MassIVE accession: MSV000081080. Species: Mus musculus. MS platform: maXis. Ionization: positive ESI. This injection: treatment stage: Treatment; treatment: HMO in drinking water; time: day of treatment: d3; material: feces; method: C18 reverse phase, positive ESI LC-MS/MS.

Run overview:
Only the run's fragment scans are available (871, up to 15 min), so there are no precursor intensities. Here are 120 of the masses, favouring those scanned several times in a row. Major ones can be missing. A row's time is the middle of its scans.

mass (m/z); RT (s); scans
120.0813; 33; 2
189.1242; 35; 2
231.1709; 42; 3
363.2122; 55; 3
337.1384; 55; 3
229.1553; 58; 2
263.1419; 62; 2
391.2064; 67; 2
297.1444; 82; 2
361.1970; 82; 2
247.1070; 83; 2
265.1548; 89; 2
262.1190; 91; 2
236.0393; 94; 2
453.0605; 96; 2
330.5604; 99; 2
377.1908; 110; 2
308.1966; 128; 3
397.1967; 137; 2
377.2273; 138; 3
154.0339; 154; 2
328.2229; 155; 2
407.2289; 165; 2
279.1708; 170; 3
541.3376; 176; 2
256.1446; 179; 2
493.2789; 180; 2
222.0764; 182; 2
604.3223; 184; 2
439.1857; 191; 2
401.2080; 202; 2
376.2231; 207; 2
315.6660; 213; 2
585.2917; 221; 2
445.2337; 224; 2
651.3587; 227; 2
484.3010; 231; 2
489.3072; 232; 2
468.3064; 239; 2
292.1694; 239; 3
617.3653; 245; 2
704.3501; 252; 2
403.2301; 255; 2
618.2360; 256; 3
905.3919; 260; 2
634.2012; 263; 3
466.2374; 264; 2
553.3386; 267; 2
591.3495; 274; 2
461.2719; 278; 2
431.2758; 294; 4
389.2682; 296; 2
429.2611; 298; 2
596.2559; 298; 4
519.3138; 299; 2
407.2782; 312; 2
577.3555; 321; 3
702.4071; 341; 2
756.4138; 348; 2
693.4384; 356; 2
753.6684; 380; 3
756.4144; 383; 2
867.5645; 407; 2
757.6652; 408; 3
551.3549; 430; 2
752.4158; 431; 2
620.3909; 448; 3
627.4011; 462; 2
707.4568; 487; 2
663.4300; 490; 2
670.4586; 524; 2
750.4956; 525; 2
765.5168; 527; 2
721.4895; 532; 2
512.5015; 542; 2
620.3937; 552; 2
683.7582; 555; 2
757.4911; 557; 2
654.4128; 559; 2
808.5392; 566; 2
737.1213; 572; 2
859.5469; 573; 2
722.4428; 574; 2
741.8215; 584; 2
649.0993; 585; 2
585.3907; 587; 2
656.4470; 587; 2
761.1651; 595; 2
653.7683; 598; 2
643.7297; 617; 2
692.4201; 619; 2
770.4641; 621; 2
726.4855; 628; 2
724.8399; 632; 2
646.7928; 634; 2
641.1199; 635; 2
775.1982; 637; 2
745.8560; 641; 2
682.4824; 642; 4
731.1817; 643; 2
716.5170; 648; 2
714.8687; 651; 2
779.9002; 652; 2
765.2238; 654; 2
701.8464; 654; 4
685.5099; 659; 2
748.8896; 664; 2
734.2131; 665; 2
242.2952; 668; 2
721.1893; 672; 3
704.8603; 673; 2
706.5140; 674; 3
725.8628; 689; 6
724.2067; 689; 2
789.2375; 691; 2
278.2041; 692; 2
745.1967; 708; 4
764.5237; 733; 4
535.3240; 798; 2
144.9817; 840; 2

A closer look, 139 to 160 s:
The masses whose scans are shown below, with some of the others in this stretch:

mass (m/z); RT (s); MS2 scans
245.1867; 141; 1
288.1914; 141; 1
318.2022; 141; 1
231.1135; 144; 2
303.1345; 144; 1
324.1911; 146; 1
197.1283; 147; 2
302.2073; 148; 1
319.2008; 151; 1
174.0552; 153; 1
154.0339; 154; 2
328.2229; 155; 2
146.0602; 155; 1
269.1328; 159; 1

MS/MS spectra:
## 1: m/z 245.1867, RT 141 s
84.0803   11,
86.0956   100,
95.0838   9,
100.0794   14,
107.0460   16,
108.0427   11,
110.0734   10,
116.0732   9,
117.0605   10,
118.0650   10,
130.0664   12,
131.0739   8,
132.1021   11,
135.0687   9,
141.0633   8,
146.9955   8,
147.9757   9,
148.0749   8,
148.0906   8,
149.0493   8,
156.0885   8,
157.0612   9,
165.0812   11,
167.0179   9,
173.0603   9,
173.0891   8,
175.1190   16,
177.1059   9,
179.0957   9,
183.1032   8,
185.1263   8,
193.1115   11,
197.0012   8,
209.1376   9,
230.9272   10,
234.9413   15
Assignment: Ion formula probably C12H25N2O3+. Class: Carboxylic acids and derivatives.
Fragment ions: 84.0803: C5H10N+; 86.0956: C5H12N+; 118.0650: C8H8N+; 132.1021: C6H14NO2+

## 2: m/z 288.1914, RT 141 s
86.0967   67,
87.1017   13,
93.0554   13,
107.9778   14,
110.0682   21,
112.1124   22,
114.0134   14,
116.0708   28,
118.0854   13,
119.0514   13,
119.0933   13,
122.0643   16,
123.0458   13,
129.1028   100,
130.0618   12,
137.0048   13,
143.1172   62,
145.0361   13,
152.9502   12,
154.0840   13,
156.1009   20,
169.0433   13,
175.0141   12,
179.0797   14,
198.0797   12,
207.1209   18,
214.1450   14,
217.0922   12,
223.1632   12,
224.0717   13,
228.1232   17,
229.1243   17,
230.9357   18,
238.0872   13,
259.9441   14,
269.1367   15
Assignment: Ion formula probably C13H26N3O4+.

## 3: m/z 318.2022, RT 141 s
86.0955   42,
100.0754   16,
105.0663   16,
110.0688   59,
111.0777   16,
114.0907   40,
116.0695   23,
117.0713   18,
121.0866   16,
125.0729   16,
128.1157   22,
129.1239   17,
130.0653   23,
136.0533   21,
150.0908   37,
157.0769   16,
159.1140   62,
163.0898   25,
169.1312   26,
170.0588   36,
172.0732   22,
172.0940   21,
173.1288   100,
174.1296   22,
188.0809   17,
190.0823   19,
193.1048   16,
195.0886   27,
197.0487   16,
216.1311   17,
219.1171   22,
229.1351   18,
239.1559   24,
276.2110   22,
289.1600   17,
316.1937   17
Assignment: Ion formula probably C14H28N3O5+. A better scan would help confirm this.

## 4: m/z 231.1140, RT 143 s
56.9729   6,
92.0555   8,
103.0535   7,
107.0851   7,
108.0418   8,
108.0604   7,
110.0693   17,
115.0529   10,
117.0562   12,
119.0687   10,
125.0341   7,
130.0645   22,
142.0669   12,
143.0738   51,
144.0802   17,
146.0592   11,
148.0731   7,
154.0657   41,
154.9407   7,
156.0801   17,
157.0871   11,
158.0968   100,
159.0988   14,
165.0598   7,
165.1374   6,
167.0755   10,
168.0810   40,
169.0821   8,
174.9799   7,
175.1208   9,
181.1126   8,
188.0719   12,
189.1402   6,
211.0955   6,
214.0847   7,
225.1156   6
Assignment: Tentatively Tetrahydroharman-3-carboxylic acid, CC1NC(C(=O)O)Cc2c1[nH]c1ccccc21 (C13H14N2O2, [M+H]+). Class: Harmala alkaloids.
Candidates for C13H14N2O2 [M+H]+, with the chance of each: Tetrahydroharman-3-carboxylic acid, CC1NC(C(=O)O)Cc2c1[nH]c1ccccc21, p=57%; something else, p=43%
Fragment ions: 103.0535: C8H7+; 107.0851: C8H11+; 117.0562: C8H7N+•; 125.0341: C5H5N2O2+; 130.0645: C9H8N+; 144.0802: C10H10N+; 146.0592: C9H8NO+; 154.0657: C11H8N+; 156.0801: C11H10N+; 158.0968: C11H12N+; 168.0810: C12H10N+; 214.0847: C13H12NO2+

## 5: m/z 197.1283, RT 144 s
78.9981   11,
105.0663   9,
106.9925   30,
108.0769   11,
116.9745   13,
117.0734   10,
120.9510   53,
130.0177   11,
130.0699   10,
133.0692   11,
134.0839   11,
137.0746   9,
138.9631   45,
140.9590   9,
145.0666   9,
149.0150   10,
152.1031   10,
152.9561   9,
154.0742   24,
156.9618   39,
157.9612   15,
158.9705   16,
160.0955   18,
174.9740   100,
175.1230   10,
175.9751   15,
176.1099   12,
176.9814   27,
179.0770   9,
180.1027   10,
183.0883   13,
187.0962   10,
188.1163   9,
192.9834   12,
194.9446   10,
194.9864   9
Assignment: Ion formula probably C10H17N2O2+. Some main peaks are unassigned, so the spectrum may be mixed.

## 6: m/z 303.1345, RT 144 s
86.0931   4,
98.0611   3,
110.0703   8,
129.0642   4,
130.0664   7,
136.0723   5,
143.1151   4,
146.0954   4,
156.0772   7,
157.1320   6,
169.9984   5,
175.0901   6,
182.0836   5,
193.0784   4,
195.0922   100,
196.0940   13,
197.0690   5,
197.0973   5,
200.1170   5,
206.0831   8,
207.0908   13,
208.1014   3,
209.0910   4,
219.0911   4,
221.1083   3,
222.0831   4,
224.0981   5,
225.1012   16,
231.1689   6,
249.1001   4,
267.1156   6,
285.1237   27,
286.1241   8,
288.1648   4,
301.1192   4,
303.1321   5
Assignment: Tentatively Aspergillspin B, OCC(O)C(O)CC(O)c1nccc2c1[nH]c1ccccc12 (C16H18N2O4, [M+H]+). Class: Harmala alkaloids.
Candidates for C16H18N2O4 [M+H]+, with the chance of each: Aspergillspin B, OCC(O)C(O)CC(O)c1nccc2c1[nH]c1ccccc12, p=58%; something else, p=42%
Fragment ions: 195.0922: C13H11N2+; 207.0908: C14H11N2+; 225.1012: C14H13N2O+; 285.1237: C16H17N2O3+; 303.1321: C16H19N2O4+ precursor

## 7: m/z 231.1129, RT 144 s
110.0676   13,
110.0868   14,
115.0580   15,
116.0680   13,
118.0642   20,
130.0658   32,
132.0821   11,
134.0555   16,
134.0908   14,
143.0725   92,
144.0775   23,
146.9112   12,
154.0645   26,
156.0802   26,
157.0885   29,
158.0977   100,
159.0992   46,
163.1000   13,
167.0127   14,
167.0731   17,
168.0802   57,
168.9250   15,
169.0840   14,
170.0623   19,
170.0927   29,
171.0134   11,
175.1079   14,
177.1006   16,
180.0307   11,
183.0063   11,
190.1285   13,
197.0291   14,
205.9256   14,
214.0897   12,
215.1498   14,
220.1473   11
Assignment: C13H15N2O2+; most likely C13H14N2O2 as [M+H]+. No structure assigned.

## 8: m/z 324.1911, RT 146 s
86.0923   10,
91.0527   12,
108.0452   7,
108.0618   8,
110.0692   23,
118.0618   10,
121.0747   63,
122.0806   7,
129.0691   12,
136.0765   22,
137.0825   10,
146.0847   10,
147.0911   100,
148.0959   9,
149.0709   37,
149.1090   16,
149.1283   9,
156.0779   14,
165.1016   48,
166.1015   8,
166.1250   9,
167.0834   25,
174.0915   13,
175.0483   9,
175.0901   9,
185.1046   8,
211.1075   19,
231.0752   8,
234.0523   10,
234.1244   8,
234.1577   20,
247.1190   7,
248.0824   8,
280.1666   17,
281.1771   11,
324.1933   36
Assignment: C16H26N3O4+; most likely C16H25N3O4 as [M+H]+. No structure assigned. A better scan would help confirm this.
Fragment ions: 118.0618: C3H8N3O2+; 129.0691: C10H9+; 147.0911: C9H11N2+; 149.0709: C8H9N2O+; 149.1283: C6H17N2O2+; 165.1016: C9H13N2O+; 174.0915: C11H12NO+; 211.1075: C10H15N2O3+; 324.1933: C16H26N3O4+ precursor

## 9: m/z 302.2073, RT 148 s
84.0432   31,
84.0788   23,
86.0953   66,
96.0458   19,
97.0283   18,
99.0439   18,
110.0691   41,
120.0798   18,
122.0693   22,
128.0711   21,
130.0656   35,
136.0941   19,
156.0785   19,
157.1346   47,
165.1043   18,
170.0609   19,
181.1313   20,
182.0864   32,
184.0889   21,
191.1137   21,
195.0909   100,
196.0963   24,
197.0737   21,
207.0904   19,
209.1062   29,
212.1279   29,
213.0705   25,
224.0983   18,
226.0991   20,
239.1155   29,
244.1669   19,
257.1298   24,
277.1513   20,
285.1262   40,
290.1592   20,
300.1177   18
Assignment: Fragments with one fitting formula: 128.0711 C6H10NO2+, 120.0798 C8H10N+, 86.0953 C5H12N+. Possible markers: 120.0798 (phenylalanine immonium), 86.0953 (leucine or isoleucine immonium). Formula: undetermined. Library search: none.

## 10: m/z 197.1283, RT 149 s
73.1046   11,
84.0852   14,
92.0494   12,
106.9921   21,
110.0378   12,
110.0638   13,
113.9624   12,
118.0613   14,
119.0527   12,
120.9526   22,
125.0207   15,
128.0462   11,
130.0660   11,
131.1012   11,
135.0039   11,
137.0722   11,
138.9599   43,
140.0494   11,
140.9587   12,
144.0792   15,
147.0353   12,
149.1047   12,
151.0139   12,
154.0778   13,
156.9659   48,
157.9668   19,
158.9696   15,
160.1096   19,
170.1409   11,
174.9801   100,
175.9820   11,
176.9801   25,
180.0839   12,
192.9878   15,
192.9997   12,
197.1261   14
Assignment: Ion formula probably C10H17N2O2+. The call may need more than this one scan. Some main peaks are unassigned, so the spectrum may be mixed.

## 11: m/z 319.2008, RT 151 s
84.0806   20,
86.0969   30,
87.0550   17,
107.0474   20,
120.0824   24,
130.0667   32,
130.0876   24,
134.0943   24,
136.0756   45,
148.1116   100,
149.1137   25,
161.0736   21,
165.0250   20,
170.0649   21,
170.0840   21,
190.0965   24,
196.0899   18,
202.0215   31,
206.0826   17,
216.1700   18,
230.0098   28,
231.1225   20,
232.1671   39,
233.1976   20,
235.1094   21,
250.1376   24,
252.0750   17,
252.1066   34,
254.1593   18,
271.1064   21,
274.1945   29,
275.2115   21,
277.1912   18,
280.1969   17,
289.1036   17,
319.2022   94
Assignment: Ion formula probably C18H27N2O3+. A better scan would help confirm this. Some main peaks are unassigned, so the spectrum may be mixed.

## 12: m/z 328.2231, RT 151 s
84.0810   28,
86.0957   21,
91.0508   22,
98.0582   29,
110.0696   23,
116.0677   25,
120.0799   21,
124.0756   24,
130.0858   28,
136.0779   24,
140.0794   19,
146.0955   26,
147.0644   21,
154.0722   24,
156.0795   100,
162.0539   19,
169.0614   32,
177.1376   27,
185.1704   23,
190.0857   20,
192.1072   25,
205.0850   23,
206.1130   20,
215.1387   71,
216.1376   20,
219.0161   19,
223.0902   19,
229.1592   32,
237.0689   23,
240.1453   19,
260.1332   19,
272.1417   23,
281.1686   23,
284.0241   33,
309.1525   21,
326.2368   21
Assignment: Ion formula probably C16H30N3O4+. A better scan would help confirm this.

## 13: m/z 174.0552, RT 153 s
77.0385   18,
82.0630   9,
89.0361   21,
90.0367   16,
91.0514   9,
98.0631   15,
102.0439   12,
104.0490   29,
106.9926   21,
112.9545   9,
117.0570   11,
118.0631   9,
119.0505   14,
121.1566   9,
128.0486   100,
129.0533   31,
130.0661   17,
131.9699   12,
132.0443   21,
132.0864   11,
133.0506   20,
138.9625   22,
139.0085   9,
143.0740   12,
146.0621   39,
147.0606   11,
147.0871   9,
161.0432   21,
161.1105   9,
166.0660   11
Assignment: C10H8NO2+; most likely C10H7NO2 as [M+H]+. No structure assigned.

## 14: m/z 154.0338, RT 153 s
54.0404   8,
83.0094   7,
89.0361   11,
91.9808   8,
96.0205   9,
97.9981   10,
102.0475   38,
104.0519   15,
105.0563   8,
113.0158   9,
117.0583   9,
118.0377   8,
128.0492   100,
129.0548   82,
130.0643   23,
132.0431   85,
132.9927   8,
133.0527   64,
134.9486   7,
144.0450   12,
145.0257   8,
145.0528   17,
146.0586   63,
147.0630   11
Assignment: Formula: undetermined. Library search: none.

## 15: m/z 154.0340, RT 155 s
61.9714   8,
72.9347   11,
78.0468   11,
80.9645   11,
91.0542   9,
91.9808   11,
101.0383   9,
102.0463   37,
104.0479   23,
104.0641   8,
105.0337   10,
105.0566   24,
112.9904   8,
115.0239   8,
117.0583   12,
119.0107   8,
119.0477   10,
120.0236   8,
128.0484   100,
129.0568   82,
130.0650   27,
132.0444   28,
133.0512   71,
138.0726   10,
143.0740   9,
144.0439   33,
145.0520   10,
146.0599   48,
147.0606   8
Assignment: Fragments with one fitting formula: 91.0542 C7H7+. Formula: undetermined. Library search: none.

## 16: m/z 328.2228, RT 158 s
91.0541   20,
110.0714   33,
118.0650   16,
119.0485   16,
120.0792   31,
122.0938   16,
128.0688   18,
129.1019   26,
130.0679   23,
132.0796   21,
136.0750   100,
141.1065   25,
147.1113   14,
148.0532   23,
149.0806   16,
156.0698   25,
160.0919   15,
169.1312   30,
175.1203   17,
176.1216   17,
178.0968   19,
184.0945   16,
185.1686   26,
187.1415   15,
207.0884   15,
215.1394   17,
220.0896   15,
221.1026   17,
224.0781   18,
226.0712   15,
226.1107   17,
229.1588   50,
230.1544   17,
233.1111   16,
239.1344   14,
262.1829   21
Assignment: Ion formula probably C16H30N3O4+. Some main peaks are unassigned, so the spectrum may be mixed.

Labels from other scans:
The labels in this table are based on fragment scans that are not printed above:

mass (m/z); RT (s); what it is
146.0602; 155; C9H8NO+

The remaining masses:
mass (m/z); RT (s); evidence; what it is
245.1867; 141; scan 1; tentatively C12H25N2O3+
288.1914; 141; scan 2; tentatively C13H26N3O4+
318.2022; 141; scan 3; tentatively C14H28N3O5+
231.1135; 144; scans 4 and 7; tentatively Tetrahydroharman-3-carboxylic acid, C13H14N2O2 [M+H]+
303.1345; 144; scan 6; tentatively Aspergillspin B, C16H18N2O4 [M+H]+
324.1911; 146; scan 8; probably C16H25N3O4 [M+H]+
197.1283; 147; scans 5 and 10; tentatively C10H17N2O2+ (the spectrum may be mixed)
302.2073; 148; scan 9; unknown
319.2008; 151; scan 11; tentatively C18H27N2O3+ (the spectrum may be mixed)
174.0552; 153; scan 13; probably C10H7NO2 [M+H]+
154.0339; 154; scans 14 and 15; unknown
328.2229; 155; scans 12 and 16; tentatively C16H30N3O4+
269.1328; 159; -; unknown